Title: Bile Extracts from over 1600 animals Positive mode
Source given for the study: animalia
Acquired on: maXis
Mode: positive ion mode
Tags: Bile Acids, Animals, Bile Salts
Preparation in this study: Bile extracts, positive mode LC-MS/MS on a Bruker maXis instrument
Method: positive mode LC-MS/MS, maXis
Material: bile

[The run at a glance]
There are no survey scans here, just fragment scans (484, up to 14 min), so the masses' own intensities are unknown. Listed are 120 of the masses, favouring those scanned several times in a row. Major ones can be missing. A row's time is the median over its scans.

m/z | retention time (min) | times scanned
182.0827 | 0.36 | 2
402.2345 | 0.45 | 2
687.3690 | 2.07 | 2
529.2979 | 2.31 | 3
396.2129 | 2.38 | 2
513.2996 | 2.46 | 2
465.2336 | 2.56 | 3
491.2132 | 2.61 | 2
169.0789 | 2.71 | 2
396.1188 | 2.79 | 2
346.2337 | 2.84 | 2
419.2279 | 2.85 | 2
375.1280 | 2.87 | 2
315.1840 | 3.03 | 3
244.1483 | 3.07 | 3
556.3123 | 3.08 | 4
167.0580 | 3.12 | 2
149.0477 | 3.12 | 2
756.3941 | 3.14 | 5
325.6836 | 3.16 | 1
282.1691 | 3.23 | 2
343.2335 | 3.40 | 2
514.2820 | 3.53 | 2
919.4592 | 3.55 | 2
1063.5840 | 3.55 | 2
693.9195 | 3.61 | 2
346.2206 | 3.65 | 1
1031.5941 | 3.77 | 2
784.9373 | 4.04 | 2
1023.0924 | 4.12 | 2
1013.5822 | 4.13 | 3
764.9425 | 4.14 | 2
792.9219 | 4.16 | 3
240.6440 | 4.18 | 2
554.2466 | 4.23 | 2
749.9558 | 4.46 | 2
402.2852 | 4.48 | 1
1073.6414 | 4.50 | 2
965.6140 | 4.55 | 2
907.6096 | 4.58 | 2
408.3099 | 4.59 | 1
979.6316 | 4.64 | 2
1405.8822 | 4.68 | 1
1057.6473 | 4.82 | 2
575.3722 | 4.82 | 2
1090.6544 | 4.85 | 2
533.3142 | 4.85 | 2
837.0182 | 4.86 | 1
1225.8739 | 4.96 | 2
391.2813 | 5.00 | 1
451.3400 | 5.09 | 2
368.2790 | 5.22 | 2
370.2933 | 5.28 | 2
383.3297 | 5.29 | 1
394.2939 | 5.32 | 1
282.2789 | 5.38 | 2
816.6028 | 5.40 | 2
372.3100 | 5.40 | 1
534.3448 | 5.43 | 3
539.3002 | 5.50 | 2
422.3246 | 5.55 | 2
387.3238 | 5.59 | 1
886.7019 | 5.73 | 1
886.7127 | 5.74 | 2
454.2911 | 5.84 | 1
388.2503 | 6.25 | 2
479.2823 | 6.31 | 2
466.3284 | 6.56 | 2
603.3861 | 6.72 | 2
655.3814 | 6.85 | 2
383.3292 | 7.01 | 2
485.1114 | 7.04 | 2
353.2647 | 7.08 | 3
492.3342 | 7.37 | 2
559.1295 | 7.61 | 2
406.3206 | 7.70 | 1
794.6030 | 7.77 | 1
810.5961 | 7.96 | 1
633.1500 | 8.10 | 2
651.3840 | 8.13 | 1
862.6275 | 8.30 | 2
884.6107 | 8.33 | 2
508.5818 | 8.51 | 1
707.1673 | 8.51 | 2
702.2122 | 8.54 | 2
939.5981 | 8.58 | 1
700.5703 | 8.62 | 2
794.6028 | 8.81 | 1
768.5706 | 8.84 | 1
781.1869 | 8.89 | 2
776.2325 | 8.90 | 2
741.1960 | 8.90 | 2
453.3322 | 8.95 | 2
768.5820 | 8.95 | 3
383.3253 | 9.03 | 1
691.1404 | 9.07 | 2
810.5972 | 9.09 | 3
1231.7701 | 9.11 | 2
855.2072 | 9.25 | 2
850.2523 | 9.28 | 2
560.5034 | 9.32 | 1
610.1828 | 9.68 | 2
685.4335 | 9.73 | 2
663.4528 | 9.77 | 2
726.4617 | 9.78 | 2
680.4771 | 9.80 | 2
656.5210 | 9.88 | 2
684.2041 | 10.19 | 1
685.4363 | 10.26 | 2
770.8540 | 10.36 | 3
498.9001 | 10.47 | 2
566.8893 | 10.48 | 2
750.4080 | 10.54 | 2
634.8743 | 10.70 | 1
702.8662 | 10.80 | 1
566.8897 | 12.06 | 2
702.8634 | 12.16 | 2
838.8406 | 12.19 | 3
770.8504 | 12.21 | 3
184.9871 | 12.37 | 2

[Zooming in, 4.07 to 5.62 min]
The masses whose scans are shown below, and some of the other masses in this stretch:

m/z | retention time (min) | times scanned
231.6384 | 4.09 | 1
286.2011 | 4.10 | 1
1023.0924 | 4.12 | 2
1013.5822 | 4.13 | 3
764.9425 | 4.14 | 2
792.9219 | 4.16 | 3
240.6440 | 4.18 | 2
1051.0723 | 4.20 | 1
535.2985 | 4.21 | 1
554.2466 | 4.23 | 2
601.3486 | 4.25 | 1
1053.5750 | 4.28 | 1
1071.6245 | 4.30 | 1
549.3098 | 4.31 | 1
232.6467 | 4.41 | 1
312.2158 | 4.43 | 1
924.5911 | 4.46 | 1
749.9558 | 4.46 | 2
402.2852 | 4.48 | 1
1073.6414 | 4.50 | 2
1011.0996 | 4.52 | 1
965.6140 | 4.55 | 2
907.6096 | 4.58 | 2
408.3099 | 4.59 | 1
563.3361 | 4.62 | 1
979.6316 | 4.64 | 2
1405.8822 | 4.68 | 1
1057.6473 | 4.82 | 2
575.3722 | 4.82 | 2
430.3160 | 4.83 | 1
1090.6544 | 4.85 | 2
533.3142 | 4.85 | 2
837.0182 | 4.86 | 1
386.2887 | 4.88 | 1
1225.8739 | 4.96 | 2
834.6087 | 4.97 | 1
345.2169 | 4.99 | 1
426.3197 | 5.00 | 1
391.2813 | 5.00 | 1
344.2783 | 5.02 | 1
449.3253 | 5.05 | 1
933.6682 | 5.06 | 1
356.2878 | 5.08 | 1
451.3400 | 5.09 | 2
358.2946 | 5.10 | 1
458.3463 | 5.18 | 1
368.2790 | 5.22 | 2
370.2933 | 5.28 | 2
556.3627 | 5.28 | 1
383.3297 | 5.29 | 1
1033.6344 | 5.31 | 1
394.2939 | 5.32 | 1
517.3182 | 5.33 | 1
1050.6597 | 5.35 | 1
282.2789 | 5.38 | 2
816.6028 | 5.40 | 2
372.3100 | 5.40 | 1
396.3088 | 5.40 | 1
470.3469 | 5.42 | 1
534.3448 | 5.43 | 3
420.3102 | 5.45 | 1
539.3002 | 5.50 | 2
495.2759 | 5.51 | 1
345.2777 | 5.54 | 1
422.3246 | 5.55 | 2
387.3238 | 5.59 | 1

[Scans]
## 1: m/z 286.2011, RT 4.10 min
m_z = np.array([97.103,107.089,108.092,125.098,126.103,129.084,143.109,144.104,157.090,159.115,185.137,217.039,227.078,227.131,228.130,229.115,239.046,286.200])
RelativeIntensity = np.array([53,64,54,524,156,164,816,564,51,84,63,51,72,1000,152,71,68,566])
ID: Neutral losses: C3H9N to 227.131. Fragments with one fitting formula: 143.109 C8H15O2+, 97.103 C7H13+. No confident formula. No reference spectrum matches.

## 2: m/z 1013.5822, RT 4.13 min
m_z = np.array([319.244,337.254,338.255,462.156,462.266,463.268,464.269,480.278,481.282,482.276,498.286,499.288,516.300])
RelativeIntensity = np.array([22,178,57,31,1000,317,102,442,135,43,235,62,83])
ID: Best ion formula, uncertain: C52H89N2O13S2+. This ion alone may not settle the call. Estimated probability 0.80.

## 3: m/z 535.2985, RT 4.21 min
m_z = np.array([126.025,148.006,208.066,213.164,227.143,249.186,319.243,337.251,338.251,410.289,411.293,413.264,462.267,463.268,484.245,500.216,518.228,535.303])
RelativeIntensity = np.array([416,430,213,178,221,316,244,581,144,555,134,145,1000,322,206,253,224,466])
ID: No confident formula. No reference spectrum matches.

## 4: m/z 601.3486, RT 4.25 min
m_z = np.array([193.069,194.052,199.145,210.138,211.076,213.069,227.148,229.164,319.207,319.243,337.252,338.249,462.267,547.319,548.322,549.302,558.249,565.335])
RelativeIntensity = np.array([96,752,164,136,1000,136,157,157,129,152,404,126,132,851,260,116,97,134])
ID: Best ion formula, uncertain: C33H49N2O8+. Estimated probability 0.56. Likely class: Steroids and steroid derivatives.
Peaks:
  199.145 C10H19N2O2+
  211.076 C14H11O2+
  213.069 C12H9N2O2+
  319.207 C23H27O+
  319.243 C24H31+
  338.249 C23H32NO+
  547.319 C33H43N2O5+ (loss of 3 H2O)
  549.302 C32H41N2O6+
  565.335 C33H45N2O6+ (loss of 2 H2O)

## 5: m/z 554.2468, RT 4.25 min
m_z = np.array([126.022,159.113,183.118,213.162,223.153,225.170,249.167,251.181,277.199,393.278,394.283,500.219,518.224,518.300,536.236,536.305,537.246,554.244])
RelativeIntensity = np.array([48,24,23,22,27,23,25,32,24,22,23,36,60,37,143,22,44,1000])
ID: Neutral losses: 3 H2O to 500.219. Formula candidates: C27H37N3NaO8+ 0.17. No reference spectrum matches.

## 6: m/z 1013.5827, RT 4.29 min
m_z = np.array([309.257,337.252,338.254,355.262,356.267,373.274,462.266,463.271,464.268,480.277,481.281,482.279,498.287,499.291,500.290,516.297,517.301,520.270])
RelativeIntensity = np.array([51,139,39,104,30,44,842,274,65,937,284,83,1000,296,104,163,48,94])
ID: Best ion formula, uncertain: C52H89N2O13S2+. This ion alone may not settle the call. Estimated probability 0.71.

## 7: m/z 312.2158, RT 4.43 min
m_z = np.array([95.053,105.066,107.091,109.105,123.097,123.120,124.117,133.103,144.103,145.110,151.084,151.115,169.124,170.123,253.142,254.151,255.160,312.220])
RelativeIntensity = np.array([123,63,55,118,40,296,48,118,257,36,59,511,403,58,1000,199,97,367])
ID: Best ion formula, uncertain: C17H30NO4+. This scan alone may not settle the call.

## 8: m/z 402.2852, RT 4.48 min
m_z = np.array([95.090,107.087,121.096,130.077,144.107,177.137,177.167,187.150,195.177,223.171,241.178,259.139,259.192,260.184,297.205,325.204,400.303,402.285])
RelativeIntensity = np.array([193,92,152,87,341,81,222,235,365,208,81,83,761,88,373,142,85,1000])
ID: Likely formula C21H39NO6 ([M+H]+, ion C21H40NO6+). This scan alone may not settle the call. Estimated probability 0.79.
Peaks:
  107.087 C8H11+
  187.150 C14H19+
  195.177 C13H23O+
  223.171 C14H23O2+ (loss of C7H17NO4)
  259.192 C14H27O4+ (loss of C7H13NO2)
  325.204 C18H29O5+
  402.285 C21H40NO6+ (precursor)

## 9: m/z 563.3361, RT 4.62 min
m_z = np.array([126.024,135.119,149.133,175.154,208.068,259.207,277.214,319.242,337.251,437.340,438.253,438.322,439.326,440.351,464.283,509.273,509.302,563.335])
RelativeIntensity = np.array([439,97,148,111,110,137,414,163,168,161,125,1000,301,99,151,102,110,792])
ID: Best ion formula, uncertain: C27H51N2O8S+. This scan alone may not settle the call. Estimated probability 0.68.
Possible structures for C27H50N2O8S [M+H]+ (probability):
  C[N+](C)(C)CC(CC(=O)[O-])OC(=O)CCCCCCCC=CCCCCCCCC(=O)NCCS(=O)(=O)O (in silico) 0.11
  none of these 0.89
Peaks:
  126.024 C2H8NO3S+
  149.133 C11H17+
  175.154 C10H23S+
  259.207 C18H27O+
  277.214 C13H29N2O4+
  438.253 C20H40NO7S+ (loss of C7H11NO)
  438.322 C25H44NO5+ (loss of C2H7NO3S)
  464.283 C26H42NO4S+
  563.335 C27H51N2O8S+ (precursor)

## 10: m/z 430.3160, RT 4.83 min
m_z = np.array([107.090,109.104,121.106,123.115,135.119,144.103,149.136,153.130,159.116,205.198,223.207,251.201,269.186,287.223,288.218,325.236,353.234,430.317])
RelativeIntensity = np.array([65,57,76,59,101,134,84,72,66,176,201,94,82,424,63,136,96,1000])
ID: The ion is C23H44NO6+. This scan alone may not settle the call.

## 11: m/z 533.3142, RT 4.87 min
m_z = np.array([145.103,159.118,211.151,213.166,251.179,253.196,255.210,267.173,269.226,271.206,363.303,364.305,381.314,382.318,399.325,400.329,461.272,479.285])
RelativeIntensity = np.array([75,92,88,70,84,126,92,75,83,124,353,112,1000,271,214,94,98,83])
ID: The ion is C27H49O8S+. Much of the strong signal is not assigned to this ion.

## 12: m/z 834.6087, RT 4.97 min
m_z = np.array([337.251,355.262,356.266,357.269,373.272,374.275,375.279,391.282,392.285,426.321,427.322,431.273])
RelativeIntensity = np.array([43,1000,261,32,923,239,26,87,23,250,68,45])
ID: The ion is C48H84NO10+.

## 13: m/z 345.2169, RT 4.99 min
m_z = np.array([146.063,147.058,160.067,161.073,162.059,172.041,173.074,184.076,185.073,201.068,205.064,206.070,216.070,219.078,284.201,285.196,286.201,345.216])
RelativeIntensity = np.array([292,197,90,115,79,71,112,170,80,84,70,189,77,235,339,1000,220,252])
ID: Likely formula C20H28N2O3 ([M+H]+, ion C20H29N2O3+). Estimated probability 0.84.
Peaks:
  161.073 C9H9N2O+ (loss of C11H20O2)
  172.041 C10H6NO2+ (loss of C10H23NO)
  184.076 C12H10NO+ (loss of C8H19NO2)
  185.073 C11H9N2O+ (loss of C9H20O2)
  201.068 C11H9N2O2+ (loss of C9H20O)
  205.064 C10H9N2O3+ (loss of C10H20)
  219.078 C11H11N2O3+ (loss of C9H18)
  284.201 C19H26NO+ (loss of CH3NO2)
  285.196 C18H25N2O+ (loss of C2H4O2)
  345.216 C20H29N2O3+ (precursor)

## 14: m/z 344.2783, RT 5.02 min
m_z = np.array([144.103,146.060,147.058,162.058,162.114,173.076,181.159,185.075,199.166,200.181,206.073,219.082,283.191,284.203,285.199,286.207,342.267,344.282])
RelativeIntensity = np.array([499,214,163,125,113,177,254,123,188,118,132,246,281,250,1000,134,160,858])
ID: The ion is C19H38NO4+. This scan alone may not settle the call. Much of the strong signal is not assigned to this ion.

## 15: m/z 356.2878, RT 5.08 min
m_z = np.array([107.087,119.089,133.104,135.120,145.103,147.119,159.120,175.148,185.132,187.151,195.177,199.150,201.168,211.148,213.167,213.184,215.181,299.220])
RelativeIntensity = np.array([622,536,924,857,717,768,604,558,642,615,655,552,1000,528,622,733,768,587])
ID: Fragments with one fitting formula: 145.103 C11H13+, 107.087 C8H11+. No confident formula. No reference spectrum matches.

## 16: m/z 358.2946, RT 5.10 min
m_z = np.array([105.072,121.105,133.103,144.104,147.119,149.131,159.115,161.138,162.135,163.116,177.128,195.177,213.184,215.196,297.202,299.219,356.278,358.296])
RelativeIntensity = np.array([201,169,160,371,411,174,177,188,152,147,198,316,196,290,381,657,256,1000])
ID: Best ion formula, uncertain: C20H40NO4+. This scan alone may not settle the call.

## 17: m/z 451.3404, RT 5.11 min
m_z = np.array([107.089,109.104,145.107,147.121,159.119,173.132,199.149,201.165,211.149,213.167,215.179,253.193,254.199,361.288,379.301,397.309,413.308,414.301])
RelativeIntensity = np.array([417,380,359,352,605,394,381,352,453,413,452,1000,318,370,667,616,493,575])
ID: The ion is C27H47O5+. Estimated probability 0.99. Likely class: Steroids and steroid derivatives.
Peaks:
  159.119 C12H15+
  173.132 C13H17+
  199.149 C15H19+
  201.165 C15H21+
  211.149 C16H19+
  213.167 C16H21+
  215.179 C16H23+
  361.288 C27H37+
  379.301 C27H39O+
  397.309 C27H41O2+ (loss of 3 H2O)

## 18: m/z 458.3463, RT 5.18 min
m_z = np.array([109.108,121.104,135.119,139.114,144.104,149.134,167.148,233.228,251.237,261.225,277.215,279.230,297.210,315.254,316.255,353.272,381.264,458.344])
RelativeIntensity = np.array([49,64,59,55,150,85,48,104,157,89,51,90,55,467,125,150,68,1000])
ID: Fragments with one fitting formula: 149.134 C11H17+, 144.104 C7H14NO2+, 139.114 C9H15O+, 135.119 C10H15+. No confident formula. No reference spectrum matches.

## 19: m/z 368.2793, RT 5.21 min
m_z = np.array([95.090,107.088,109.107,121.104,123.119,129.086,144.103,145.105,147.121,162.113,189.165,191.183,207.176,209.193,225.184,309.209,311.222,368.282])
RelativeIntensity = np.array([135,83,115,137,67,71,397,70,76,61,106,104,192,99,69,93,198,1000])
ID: Best ion formula, uncertain: C21H38NO4+. Estimated probability 0.90.
Peaks:
  123.119 C9H15+
  144.103 C7H14NO2+
  162.113 C7H16NO3+
  189.165 C14H21+ (loss of C7H17NO4)
  207.176 C14H23O+ (loss of C7H15NO3)
  209.193 C14H25O+ (loss of C7H13NO3)
  225.184 C14H25O2+ (loss of C7H13NO2)
  309.209 C18H29O4+ (loss of C3H9N)
  311.222 C18H31O4+ (loss of C3H7N)
  368.282 C21H38NO4+ (precursor)

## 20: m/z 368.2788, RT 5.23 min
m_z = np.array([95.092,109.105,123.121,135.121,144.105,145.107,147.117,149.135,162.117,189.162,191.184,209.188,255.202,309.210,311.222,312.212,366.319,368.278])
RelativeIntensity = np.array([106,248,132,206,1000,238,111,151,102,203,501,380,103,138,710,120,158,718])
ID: Best ion formula, uncertain: C21H38NO4+. Much of the strong signal is not assigned to this ion.

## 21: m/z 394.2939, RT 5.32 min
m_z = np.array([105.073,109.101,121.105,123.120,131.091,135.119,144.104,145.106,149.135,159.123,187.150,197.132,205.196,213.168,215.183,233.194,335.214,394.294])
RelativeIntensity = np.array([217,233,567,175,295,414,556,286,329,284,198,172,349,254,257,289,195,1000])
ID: Best ion formula, uncertain: C23H40NO4+.

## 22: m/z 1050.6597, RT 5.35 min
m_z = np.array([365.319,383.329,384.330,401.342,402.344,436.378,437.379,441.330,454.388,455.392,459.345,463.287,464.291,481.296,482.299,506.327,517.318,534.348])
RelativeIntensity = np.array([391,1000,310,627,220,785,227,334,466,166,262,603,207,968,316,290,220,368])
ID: Likely formula C27H48O7S ([2M+NH4]+, ion C54H100NO14S2+). Estimated probability 0.92. Likely class: Steroids and steroid derivatives. This ion alone may not settle the call.
Peaks:
  365.319 C27H41+
  401.342 C27H45O2+
  436.378 C27H50NO3+
  454.388 C27H52NO4+
  506.327 C32H44NO4+

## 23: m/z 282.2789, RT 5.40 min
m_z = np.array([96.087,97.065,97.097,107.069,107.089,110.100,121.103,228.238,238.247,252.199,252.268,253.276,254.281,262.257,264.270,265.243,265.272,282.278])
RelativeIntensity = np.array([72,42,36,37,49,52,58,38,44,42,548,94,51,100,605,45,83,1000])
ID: Neutral losses: H2O to 264.270. Formula candidates: C18H36NO+ 0.94. The first would be C18H35NO as [M+H]+. Under C18H36NO+: fragments: 264.270 C18H34N+, 252.268 C17H34N+, 121.103 C9H13+, 97.065 C6H9O+. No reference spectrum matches.

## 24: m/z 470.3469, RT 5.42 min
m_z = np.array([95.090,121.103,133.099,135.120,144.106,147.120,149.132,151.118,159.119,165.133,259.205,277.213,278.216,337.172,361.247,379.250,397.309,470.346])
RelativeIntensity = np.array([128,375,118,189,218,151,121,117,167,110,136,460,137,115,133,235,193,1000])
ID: Best ion formula, uncertain: C26H48NO6+. Much of the strong signal is not assigned to this ion.

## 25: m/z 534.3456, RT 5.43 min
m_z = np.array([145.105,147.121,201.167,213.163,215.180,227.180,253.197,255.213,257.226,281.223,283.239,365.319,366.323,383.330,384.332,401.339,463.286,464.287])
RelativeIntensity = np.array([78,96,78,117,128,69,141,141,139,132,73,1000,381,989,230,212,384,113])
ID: Elutes with scan 22, and the two masses fit one molecule, C27H48O7S, as [2M+NH4]+ there and [M+NH4]+ here. That would make the ion C27H52NO7S+.

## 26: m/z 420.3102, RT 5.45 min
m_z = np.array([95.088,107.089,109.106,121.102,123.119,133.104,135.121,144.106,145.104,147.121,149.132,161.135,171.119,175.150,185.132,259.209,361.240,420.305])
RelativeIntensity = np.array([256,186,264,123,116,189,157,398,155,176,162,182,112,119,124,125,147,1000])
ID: Neutral losses: C3H9N to 361.240. Fragments with one fitting formula: 123.119 C9H15+, 95.088 C7H11+. No confident formula. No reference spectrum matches.

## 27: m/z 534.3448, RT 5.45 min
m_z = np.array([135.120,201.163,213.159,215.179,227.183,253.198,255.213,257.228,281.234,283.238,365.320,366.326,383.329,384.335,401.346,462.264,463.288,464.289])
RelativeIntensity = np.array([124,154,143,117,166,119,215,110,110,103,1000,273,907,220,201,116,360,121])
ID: Appears at about the same time as scan 22, and the two masses fit one molecule, C27H48O7S, as [2M+NH4]+ there and [M+NH4]+ here. So this ion is probably C27H52NO7S+.

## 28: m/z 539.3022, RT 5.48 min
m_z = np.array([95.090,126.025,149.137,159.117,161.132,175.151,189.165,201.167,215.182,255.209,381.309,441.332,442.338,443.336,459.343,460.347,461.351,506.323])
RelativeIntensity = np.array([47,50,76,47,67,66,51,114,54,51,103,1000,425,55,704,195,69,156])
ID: Likely formula C27H48O7S ([M+Na]+, ion C27H48NaO7S+).

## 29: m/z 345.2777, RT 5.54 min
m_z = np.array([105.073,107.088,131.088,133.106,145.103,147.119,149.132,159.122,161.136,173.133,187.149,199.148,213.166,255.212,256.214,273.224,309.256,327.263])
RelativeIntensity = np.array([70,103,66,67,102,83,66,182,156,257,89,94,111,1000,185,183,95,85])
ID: The ion is C23H37O2+. Estimated probability 0.97. Likely class: Steroids and steroid derivatives. This scan alone may not settle the call.
Possible structures for C23H36O2 [M+H]+ (probability):
  CC(=O)C(C)C1CCC2C3CC=C4CC(O)CCC4(C)C3CCC12C 0.35
  C=C=CC(O)C1CCC2C3CCC4CC(O)CCC4(C)C3CCC12C 0.04
  CC(=O)C(C)C1CCC2C3CCC4C(CCC5(O)CC45)C3CCC12C 0.04
  CC(C1CO1)C1CCC2C3CC=C4CC(O)CCC4(C)C3CCC12C 0.03
  none of these 0.54
Peaks:
  145.103 C11H13+
  147.119 C11H15+ (loss of C12H22O2)
  173.133 C13H17+ (loss of C10H20O2)
  187.149 C14H19+ (loss of C9H18O2)
  199.148 C15H19+ (loss of C8H18O2)
  213.166 C16H21+ (loss of C7H16O2)
  255.212 C19H27+ (loss of C4H10O2)
  273.224 C19H29O+ (loss of C4H8O)

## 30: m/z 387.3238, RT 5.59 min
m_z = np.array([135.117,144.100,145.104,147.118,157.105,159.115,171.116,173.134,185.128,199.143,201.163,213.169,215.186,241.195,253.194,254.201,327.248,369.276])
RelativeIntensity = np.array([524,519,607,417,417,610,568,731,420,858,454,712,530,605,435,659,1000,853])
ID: Best ion formula, uncertain: C26H43O2+. Much of the strong signal is not assigned to this ion.

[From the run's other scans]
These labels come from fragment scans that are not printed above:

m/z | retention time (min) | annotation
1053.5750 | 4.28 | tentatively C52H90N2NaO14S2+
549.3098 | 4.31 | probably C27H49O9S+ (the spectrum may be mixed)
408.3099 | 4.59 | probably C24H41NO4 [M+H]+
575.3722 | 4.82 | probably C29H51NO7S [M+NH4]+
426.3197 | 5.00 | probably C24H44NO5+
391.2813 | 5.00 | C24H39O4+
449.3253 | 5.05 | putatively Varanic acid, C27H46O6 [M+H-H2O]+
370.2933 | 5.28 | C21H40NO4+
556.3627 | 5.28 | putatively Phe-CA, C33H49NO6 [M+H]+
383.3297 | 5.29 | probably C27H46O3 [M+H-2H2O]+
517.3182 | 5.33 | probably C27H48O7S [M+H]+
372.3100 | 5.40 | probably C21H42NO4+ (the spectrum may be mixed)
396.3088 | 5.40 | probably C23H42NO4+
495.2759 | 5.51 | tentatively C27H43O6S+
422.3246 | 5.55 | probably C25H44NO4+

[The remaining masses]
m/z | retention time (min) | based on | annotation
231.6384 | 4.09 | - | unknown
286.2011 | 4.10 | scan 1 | unknown
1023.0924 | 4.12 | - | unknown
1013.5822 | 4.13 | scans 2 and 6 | tentatively C52H89N2O13S2+
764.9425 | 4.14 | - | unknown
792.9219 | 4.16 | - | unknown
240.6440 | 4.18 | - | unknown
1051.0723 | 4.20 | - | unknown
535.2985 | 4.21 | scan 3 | unknown
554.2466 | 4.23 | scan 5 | unknown
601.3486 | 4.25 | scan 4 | tentatively C33H49N2O8+
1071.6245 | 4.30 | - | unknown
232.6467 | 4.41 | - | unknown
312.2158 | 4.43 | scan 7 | tentatively C17H30NO4+
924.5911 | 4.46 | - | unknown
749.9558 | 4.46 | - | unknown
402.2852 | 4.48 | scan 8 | probably C21H39NO6 [M+H]+
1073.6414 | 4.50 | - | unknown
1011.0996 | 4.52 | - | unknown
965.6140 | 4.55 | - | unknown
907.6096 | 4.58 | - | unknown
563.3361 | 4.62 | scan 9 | tentatively C27H51N2O8S+
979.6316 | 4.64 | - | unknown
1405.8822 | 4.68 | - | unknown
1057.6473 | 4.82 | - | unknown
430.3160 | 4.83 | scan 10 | probably C23H44NO6+
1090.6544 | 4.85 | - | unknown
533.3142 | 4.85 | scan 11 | probably C27H49O8S+ (the spectrum may be mixed)
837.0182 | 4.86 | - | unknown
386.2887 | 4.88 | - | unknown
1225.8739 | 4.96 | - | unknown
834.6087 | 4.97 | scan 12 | probably C48H84NO10+
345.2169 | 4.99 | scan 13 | probably C20H28N2O3 [M+H]+
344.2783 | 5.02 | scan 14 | probably C19H38NO4+ (the spectrum may be mixed)
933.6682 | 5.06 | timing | probably [2M+H]+ of the molecule that gives 449.3253 (putatively Varanic acid)
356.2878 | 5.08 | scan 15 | unknown
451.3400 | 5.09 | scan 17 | C27H47O5+
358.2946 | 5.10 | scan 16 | tentatively C20H40NO4+
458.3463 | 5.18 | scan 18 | unknown
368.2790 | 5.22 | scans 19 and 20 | tentatively C21H38NO4+
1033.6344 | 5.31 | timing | probably [2M+H]+ of the molecule that gives 517.3182 (C27H48O7S)
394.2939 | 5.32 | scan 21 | tentatively C23H40NO4+
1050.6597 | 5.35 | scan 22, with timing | probably [2M+NH4]+ of the molecule that gives 517.3182 (C27H48O7S)
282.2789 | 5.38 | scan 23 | unknown
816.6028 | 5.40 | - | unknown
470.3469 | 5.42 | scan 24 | tentatively C26H48NO6+ (the spectrum may be mixed)
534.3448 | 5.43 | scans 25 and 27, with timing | probably [M+NH4]+ of the molecule that gives 539.3002 (C27H48O7S)
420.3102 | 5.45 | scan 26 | unknown
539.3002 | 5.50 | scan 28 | probably C27H48O7S [M+Na]+
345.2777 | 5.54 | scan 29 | probably C23H37O2+
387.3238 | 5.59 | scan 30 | tentatively C26H43O2+ (the spectrum may be mixed)

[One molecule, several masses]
- At 5.05 min, 2 masses probably come from one molecule, putatively Varanic acid (C27H46O6): 449.3253 [M+H-H2O]+ and 933.6682 [2M+H]+.
- At 5.33 min, 3 masses probably come from one molecule, C27H48O7S: 517.3182 [M+H]+, 1033.6344 [2M+H]+ and 1050.6597 [2M+NH4]+.
- At 5.50 min, 2 masses probably come from one molecule, C27H48O7S: 539.3002 [M+Na]+ and 534.3448 [M+NH4]+.